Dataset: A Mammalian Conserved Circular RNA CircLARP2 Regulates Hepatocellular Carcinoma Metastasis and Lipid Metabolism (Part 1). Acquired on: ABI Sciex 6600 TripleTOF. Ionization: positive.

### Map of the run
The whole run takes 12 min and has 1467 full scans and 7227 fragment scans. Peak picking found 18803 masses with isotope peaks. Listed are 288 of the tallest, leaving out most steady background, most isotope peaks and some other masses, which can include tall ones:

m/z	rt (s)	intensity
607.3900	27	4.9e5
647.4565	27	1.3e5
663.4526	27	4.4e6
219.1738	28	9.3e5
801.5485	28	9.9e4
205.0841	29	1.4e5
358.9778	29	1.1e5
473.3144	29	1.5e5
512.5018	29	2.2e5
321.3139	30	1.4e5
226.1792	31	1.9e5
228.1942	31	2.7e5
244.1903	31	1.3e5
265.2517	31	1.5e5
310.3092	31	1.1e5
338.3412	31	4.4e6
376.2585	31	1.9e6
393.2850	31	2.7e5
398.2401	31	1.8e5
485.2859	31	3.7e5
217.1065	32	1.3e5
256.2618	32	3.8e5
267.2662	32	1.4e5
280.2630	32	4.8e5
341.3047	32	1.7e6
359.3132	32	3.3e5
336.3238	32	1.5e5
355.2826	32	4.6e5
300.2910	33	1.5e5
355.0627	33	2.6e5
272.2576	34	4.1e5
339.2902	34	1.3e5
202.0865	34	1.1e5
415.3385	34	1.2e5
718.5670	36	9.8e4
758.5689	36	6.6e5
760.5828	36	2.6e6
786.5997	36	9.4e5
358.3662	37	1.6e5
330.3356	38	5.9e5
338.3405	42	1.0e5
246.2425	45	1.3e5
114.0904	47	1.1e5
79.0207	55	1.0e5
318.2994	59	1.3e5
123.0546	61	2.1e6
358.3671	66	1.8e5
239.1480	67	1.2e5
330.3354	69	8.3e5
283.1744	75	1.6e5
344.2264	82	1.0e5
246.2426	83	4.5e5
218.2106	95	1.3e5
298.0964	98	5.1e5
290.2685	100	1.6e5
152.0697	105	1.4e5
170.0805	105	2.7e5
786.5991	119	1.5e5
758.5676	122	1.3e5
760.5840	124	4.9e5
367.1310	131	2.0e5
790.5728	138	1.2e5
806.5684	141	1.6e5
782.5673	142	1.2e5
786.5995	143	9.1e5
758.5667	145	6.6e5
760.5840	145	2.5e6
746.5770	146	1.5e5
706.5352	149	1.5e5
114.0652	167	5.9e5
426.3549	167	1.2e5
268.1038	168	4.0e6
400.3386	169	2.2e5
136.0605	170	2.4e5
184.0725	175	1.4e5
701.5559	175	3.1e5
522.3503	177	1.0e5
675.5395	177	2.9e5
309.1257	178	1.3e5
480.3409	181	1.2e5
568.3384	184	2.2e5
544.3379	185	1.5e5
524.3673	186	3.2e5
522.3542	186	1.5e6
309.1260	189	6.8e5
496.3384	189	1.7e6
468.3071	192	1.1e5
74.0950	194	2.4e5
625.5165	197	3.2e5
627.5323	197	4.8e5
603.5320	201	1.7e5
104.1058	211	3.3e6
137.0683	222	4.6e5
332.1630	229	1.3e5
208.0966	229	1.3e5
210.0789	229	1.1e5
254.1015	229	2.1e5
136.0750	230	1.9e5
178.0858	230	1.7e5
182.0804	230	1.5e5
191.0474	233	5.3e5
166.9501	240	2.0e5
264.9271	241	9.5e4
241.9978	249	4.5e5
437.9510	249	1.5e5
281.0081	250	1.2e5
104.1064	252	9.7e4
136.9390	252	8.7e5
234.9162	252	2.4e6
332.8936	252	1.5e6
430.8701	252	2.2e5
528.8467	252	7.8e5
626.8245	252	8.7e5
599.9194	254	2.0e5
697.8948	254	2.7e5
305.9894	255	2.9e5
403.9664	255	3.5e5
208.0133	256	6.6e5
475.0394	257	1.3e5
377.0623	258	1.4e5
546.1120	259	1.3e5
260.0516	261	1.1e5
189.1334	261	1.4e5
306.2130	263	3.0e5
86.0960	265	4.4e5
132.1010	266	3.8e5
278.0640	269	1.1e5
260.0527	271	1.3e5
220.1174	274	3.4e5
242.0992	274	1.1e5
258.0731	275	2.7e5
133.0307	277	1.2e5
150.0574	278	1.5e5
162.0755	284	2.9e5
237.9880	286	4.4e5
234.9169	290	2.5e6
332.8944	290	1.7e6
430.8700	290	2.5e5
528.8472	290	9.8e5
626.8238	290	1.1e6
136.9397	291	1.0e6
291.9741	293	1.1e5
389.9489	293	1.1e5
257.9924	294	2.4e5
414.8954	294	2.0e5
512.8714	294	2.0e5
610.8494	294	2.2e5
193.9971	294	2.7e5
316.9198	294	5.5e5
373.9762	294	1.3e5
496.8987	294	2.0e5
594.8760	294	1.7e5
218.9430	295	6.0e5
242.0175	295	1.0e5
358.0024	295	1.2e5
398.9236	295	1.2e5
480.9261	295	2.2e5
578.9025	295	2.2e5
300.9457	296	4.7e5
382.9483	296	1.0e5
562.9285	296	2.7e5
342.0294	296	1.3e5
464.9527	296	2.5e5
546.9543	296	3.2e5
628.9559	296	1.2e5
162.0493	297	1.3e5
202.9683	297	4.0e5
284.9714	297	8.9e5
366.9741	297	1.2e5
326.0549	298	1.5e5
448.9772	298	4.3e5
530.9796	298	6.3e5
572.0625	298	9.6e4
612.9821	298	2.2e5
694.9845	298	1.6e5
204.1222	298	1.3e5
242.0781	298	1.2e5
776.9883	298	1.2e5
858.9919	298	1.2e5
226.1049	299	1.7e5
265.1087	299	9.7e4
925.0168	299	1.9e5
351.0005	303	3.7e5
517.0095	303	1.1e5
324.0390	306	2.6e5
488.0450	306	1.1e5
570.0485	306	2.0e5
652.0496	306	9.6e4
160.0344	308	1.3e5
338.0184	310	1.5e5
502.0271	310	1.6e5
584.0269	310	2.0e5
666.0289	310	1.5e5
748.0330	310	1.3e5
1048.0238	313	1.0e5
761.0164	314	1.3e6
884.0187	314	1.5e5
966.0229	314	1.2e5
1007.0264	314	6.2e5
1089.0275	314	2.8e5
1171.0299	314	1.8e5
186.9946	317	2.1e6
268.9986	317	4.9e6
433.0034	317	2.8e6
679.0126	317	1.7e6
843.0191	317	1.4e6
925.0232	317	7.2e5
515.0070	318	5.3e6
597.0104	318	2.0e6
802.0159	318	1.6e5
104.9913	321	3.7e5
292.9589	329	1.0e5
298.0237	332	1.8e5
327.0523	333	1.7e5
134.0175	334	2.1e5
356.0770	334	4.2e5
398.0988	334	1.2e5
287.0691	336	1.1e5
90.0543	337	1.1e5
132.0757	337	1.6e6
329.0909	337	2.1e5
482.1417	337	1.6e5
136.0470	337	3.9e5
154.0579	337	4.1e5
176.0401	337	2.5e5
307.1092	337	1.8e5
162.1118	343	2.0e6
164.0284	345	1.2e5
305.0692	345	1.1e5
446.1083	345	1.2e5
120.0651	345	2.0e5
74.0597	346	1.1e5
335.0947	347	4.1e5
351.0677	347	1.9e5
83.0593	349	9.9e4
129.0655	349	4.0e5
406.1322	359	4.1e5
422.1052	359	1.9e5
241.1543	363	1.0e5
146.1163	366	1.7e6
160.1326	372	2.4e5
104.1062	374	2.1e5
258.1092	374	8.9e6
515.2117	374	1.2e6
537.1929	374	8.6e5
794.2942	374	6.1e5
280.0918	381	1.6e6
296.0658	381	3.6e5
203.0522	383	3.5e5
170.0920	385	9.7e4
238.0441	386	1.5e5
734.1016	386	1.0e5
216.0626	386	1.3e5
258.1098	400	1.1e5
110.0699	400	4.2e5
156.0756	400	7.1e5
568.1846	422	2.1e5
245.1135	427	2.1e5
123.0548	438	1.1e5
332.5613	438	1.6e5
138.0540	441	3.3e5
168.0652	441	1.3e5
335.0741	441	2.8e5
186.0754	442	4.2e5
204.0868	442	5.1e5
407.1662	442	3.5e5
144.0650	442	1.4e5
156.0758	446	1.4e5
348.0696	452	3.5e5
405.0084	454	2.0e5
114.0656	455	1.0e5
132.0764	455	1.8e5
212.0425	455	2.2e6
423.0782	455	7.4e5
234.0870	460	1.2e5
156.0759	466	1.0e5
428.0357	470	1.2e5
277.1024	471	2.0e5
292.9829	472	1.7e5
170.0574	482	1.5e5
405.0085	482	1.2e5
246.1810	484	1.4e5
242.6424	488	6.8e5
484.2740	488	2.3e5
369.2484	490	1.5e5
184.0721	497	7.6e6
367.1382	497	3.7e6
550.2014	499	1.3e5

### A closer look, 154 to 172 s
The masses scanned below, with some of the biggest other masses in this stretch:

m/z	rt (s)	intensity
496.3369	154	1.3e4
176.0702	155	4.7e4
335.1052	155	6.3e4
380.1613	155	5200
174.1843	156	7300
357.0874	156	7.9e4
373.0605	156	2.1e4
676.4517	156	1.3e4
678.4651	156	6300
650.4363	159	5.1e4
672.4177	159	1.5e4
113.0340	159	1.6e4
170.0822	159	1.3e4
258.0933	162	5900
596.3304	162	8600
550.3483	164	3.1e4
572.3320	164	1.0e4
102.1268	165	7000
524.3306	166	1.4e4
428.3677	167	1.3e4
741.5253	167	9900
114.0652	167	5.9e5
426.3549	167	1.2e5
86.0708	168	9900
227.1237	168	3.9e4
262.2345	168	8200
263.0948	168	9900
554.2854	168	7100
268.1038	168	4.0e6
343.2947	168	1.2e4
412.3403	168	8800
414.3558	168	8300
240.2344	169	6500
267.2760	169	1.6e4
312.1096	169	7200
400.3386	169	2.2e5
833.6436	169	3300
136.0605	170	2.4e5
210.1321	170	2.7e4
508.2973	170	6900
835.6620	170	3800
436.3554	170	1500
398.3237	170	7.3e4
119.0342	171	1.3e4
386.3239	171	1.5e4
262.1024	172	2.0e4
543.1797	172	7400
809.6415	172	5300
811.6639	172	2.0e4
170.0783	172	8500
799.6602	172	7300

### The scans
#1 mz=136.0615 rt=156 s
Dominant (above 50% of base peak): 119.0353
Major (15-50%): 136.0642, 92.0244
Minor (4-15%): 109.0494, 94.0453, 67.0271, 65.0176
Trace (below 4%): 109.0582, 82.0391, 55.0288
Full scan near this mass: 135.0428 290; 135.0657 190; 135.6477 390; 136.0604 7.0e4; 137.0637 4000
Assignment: Neutral formula C5H5N5 ([M+H]+); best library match Adenine, SMILES Nc1ncnc2[nH]cnc12.
Peaks:
119.0353: C5H3N4+
109.0494: C4H5N4+
92.0244: C4H2N3+
82.0391: C3H4N3+
55.0288: C2H3N2+

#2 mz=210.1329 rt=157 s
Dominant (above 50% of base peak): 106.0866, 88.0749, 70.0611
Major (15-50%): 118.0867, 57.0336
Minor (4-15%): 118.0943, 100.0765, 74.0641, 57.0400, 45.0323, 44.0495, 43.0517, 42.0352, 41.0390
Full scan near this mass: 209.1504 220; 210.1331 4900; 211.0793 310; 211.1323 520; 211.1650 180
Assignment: [M+H]+ of C8H19NO5, probably bis-tris, OCCN(CCO)C(CO)(CO)CO. Confidence 0.76. Likely class: Organonitrogen compounds.
Possible structures for C8H19NO5 [M+H]+ (probability):
76% bis-tris, OCCN(CCO)C(CO)(CO)CO
24% none of these
Peaks:
118.0867: C5H12NO2+
106.0866: C4H12NO2+ (*N(CCO)CCO)
100.0765: C5H10NO+
88.0749: C4H10NO+
57.0336: C3H5O+
45.0323: C2H5O+
44.0495: C2H6N+
41.0390: C3H5+

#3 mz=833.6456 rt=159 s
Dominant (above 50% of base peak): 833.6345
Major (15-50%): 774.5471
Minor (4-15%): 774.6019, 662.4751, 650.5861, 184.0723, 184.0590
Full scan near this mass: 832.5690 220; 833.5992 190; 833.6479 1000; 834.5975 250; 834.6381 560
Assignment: Best ion formula, uncertain: C47H91N2NaO6P+. This scan alone may not settle the call. Confidence 0.73.

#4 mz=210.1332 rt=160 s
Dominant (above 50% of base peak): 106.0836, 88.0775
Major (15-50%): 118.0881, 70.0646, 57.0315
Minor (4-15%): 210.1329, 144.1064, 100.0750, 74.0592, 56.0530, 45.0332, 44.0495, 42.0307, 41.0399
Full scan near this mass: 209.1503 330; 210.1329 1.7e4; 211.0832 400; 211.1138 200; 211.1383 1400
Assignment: Best ion formula, uncertain: C8H20NO5+. This scan alone may not settle the call. Some main peaks are unassigned, so the spectrum may be mixed.

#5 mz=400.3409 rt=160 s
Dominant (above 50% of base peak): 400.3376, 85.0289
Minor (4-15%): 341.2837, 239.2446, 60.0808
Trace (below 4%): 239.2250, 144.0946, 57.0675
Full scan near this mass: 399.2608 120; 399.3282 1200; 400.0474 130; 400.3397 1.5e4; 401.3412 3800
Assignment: Composition C23H46NO4+; not identified further. Confidence 1.00.
Peaks:
400.3376: precursor
85.0289: C4H5O2+
60.0808: C3H10N+

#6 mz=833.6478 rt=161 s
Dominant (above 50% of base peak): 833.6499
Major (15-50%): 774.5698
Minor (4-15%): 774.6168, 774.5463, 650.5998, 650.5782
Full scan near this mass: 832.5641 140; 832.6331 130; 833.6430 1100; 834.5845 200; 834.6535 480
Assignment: Likely the lipid SM 42:3;O2 (C47H91N2O6P, [M+Na]+). Confidence 0.75.
Peaks:
833.6499: precursor
774.5698: C44H82NNaO6P+

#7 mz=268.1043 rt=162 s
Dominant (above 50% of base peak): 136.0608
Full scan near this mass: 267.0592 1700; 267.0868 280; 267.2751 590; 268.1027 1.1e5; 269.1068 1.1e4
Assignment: [M+H]+ of C10H13N5O4, probably Adenosine, Nc1ncnc2c1ncn2C1OC(CO)C(O)C1O. Confidence 0.78.
Possible structures for C10H13N5O4 [M+H]+ (probability):
78% Adenosine, Nc1ncnc2c1ncn2C1OC(CO)C(O)C1O
22% none of these

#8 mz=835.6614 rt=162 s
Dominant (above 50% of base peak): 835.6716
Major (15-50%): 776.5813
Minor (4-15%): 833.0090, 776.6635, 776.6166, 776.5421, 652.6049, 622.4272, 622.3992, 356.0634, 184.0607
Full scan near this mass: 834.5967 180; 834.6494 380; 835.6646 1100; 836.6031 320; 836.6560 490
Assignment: Best ion formula, uncertain: C47H93N2NaO6P+.

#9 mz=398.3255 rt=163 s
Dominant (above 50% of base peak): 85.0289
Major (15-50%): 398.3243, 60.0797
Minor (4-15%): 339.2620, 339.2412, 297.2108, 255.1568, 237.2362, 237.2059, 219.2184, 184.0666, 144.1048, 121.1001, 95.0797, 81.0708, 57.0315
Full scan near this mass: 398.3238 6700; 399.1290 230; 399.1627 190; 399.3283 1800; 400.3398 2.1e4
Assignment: Composition C23H44NO4+; not identified further. Confidence 1.00. Likely class: Fatty Acyls.
Peaks:
398.3243: precursor
255.1568: C14H23O4+
121.1001: C9H13+
85.0289: C4H5O2+
81.0708: C6H9+
60.0797: C3H10N+

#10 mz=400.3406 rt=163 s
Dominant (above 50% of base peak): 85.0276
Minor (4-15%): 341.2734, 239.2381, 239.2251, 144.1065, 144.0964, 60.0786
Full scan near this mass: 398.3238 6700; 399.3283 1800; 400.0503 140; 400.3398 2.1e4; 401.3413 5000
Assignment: Composition C23H46NO4+; not identified further. Confidence 0.97. Likely class: Fatty Acyls. This scan alone may not settle the call.
Peaks:
239.2381: C16H31O+
85.0276: C4H5O2+

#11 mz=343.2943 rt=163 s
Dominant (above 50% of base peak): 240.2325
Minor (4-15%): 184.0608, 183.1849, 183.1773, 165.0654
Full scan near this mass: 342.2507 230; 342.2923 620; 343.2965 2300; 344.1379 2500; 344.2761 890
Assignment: Composition C19H39N2O3+; not identified further. Confidence 1.00. Likely class: Carboxylic acids and derivatives.
Peaks:
240.2325: C15H30NO+
183.1849: C11H23N2+

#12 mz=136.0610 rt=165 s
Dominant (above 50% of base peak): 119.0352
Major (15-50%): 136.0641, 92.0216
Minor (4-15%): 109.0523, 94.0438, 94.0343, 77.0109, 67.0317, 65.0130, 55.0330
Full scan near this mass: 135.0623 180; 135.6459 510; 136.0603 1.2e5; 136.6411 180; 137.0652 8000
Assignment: Appears at about the same time as scan 7, which has this ion among its fragments, so it may be a piece formed before the scan. Without that clue: Composition C5H6N5+; not identified further. Confidence 0.98. Likely class: Imidazopyrimidines. This scan alone may not settle the call.
Peaks:
119.0352: C5H3N4+
65.0130: C3HN2+

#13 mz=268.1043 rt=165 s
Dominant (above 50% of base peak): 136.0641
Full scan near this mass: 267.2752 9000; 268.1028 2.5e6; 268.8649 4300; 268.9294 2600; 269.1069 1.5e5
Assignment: [M+H]+ of C10H13N5O4, probably Adenosine, Nc1ncnc2c1ncn2C1OC(CO)C(O)C1O. This scan alone may not settle the call. Confidence 0.73.
Possible structures for C10H13N5O4 [M+H]+ (probability):
73% Adenosine, Nc1ncnc2c1ncn2C1OC(CO)C(O)C1O
27% none of these

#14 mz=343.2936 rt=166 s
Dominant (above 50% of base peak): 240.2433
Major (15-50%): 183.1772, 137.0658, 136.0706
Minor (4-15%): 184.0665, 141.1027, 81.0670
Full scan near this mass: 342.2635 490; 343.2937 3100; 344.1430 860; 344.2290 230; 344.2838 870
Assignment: Best ion formula, uncertain: C19H39N2O3+. Confidence 0.84. Likely class: Carboxylic acids and derivatives. This scan alone may not settle the call.
Peaks:
141.1027: C7H13N2O+

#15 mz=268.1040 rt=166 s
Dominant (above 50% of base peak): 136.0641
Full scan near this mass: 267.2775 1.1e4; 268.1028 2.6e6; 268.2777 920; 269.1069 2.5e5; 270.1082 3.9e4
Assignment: [M+H]+ of C10H13N5O4, probably Adenosine, Nc1ncnc2c1ncn2C1OC(CO)C(O)C1O. This scan alone may not settle the call. Confidence 0.73.
Possible structures for C10H13N5O4 [M+H]+ (probability):
73% Adenosine, Nc1ncnc2c1ncn2C1OC(CO)C(O)C1O
27% none of these

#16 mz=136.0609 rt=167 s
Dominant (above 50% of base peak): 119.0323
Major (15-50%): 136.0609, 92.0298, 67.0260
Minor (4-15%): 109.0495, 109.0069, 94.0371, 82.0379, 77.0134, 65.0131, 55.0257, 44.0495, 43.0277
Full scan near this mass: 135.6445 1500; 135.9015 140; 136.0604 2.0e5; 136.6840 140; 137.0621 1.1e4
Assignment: Elutes with scan 7, whose fragments include this mass, so it may be a piece broken off in the ion source. Without that clue: Composition C5H6N5+; not identified further. This scan alone may not settle the call.

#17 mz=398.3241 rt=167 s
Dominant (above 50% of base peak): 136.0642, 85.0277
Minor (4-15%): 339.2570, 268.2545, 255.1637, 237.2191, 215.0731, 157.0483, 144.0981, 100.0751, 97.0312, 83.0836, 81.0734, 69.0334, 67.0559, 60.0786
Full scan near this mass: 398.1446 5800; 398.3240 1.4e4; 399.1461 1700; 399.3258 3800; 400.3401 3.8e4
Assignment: Composition C23H44NO4+; not identified further. Confidence 0.94. Likely class: Fatty Acyls. This scan alone may not settle the call.
Peaks:
237.2191: C16H29O+
157.0483: C7H9O4+
100.0751: C5H10NO+
85.0277: C4H5O2+
69.0334: C4H5O+

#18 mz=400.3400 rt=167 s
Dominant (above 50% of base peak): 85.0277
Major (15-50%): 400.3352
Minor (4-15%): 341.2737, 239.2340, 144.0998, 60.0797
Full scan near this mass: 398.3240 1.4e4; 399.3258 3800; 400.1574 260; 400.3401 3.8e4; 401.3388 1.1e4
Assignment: Composition C23H46NO4+; not identified further. Confidence 1.00. Likely class: Fatty Acyls.
Peaks:
85.0277: C4H5O2+
60.0797: C3H10N+

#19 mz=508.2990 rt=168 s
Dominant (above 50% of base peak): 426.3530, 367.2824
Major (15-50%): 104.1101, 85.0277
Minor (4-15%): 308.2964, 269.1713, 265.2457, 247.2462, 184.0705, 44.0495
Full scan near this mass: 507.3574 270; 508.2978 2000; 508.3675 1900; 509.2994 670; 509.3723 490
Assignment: Composition C24H47NO8P+; not identified further. Confidence 0.95. Likely class: Glycerophospholipids. This scan alone may not settle the call.
Peaks:
367.2824: C22H39O4+
308.2964: C20H38NO+
85.0277: C4H5O2+
44.0495: C2H6N+

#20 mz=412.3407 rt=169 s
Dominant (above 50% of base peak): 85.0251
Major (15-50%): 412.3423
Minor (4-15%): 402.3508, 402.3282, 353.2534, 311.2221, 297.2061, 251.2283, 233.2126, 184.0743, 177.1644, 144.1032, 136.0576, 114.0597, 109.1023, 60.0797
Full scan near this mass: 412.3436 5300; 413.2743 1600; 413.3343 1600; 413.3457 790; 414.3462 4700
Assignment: Composition C24H46NO4+; not identified further. This scan alone may not settle the call. Some main peaks are unassigned, so the spectrum may be mixed.

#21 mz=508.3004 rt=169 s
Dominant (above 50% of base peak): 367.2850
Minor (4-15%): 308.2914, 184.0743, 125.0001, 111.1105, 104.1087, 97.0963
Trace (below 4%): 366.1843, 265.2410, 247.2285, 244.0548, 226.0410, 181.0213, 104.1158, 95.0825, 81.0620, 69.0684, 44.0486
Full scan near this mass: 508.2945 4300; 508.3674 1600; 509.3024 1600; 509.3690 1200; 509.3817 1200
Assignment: Composition C24H47NO8P+; not identified further. Confidence 0.97. Likely class: Glycerophospholipids.
Peaks:
367.2850: C22H39O4+
125.0001: C2H6O4P+

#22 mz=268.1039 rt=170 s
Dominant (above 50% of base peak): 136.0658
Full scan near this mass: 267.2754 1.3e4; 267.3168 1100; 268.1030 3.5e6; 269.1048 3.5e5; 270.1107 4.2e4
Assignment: Composition C10H14N5O4+; not identified further. This scan alone may not settle the call. Some main peaks are unassigned, so the spectrum may be mixed.

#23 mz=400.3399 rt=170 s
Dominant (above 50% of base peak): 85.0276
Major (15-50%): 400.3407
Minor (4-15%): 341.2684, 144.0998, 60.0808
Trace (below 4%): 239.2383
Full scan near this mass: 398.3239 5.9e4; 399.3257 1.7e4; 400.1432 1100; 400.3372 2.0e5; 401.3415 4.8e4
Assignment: Composition C23H46NO4+; not identified further. Confidence 1.00. Likely class: Fatty Acyls.
Peaks:
400.3407: precursor
341.2684: C20H37O4+
85.0276: C4H5O2+
60.0808: C3H10N+

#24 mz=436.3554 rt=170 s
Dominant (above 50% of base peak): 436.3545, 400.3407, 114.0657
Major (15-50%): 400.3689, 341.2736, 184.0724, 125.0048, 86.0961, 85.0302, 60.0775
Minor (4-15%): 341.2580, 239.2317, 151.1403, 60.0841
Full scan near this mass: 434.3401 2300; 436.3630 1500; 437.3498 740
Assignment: Best ion formula, uncertain: C23H51NO4P+. This scan alone may not settle the call.

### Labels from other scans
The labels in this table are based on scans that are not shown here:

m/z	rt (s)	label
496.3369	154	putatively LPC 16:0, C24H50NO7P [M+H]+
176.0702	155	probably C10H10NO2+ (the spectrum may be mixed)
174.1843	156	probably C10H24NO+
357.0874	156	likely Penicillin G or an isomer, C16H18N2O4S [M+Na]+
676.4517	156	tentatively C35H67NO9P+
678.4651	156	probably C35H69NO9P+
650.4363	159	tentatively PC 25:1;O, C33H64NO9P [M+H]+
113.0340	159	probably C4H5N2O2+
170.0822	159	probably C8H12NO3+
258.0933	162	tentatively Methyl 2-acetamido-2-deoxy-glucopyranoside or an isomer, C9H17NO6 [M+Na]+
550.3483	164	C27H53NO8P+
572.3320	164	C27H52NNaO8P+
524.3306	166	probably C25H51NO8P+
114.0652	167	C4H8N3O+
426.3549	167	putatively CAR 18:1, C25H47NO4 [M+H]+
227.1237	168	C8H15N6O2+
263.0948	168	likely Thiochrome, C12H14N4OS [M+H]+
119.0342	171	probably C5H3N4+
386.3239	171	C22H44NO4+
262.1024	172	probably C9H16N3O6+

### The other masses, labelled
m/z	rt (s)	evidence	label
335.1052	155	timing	probably [M+H]+ of the molecule that gives 357.0874 (likely Penicillin G or an isomer)
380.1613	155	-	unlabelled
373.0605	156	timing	probably [M+K]+ of the molecule that gives 357.0874 (likely Penicillin G or an isomer)
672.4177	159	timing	probably [M+Na]+ of the molecule that gives 650.4363 (tentatively PC 25:1;O)
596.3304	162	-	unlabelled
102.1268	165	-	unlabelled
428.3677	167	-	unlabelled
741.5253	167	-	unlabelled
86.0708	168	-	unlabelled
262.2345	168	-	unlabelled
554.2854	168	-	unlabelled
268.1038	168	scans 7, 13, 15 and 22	likely Adenosine, C10H13N5O4 [M+H]+
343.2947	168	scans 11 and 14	C19H39N2O3+
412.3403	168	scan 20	probably C24H46NO4+ (the spectrum may be mixed)
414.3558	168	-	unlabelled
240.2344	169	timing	probably an in-source fragment of the molecule that gives 343.2947 (C19H39N2O3+)
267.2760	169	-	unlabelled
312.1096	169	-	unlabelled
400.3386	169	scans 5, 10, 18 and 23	C23H46NO4+
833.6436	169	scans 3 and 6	likely SM 42:3;O2, C47H91N2O6P [M+Na]+
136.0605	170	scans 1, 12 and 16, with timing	putatively Adenine, C5H5N5 [M+H]+, though it may just be an in-source fragment of the molecule that gives 268.1038 (likely Adenosine)
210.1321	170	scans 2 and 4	likely bis-tris, C8H19NO5 [M+H]+, usually a lab contaminant
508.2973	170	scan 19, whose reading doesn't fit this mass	unlabelled
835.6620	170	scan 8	tentatively C47H93N2NaO6P+
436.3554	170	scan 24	tentatively C23H51NO4P+
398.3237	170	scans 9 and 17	C23H44NO4+
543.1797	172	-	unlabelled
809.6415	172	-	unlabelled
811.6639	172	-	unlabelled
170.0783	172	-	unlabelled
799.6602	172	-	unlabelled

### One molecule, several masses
- At 156 s, 3 masses probably come from one molecule, likely Penicillin G or an isomer (C16H18N2O4S): 357.0874 [M+Na]+, 335.1052 [M+H]+ and 373.0605 [M+K]+.
- At 159 s, 2 masses probably come from one molecule, tentatively PC 25:1;O (C33H64NO9P): 650.4363 [M+H]+ and 672.4177 [M+Na]+.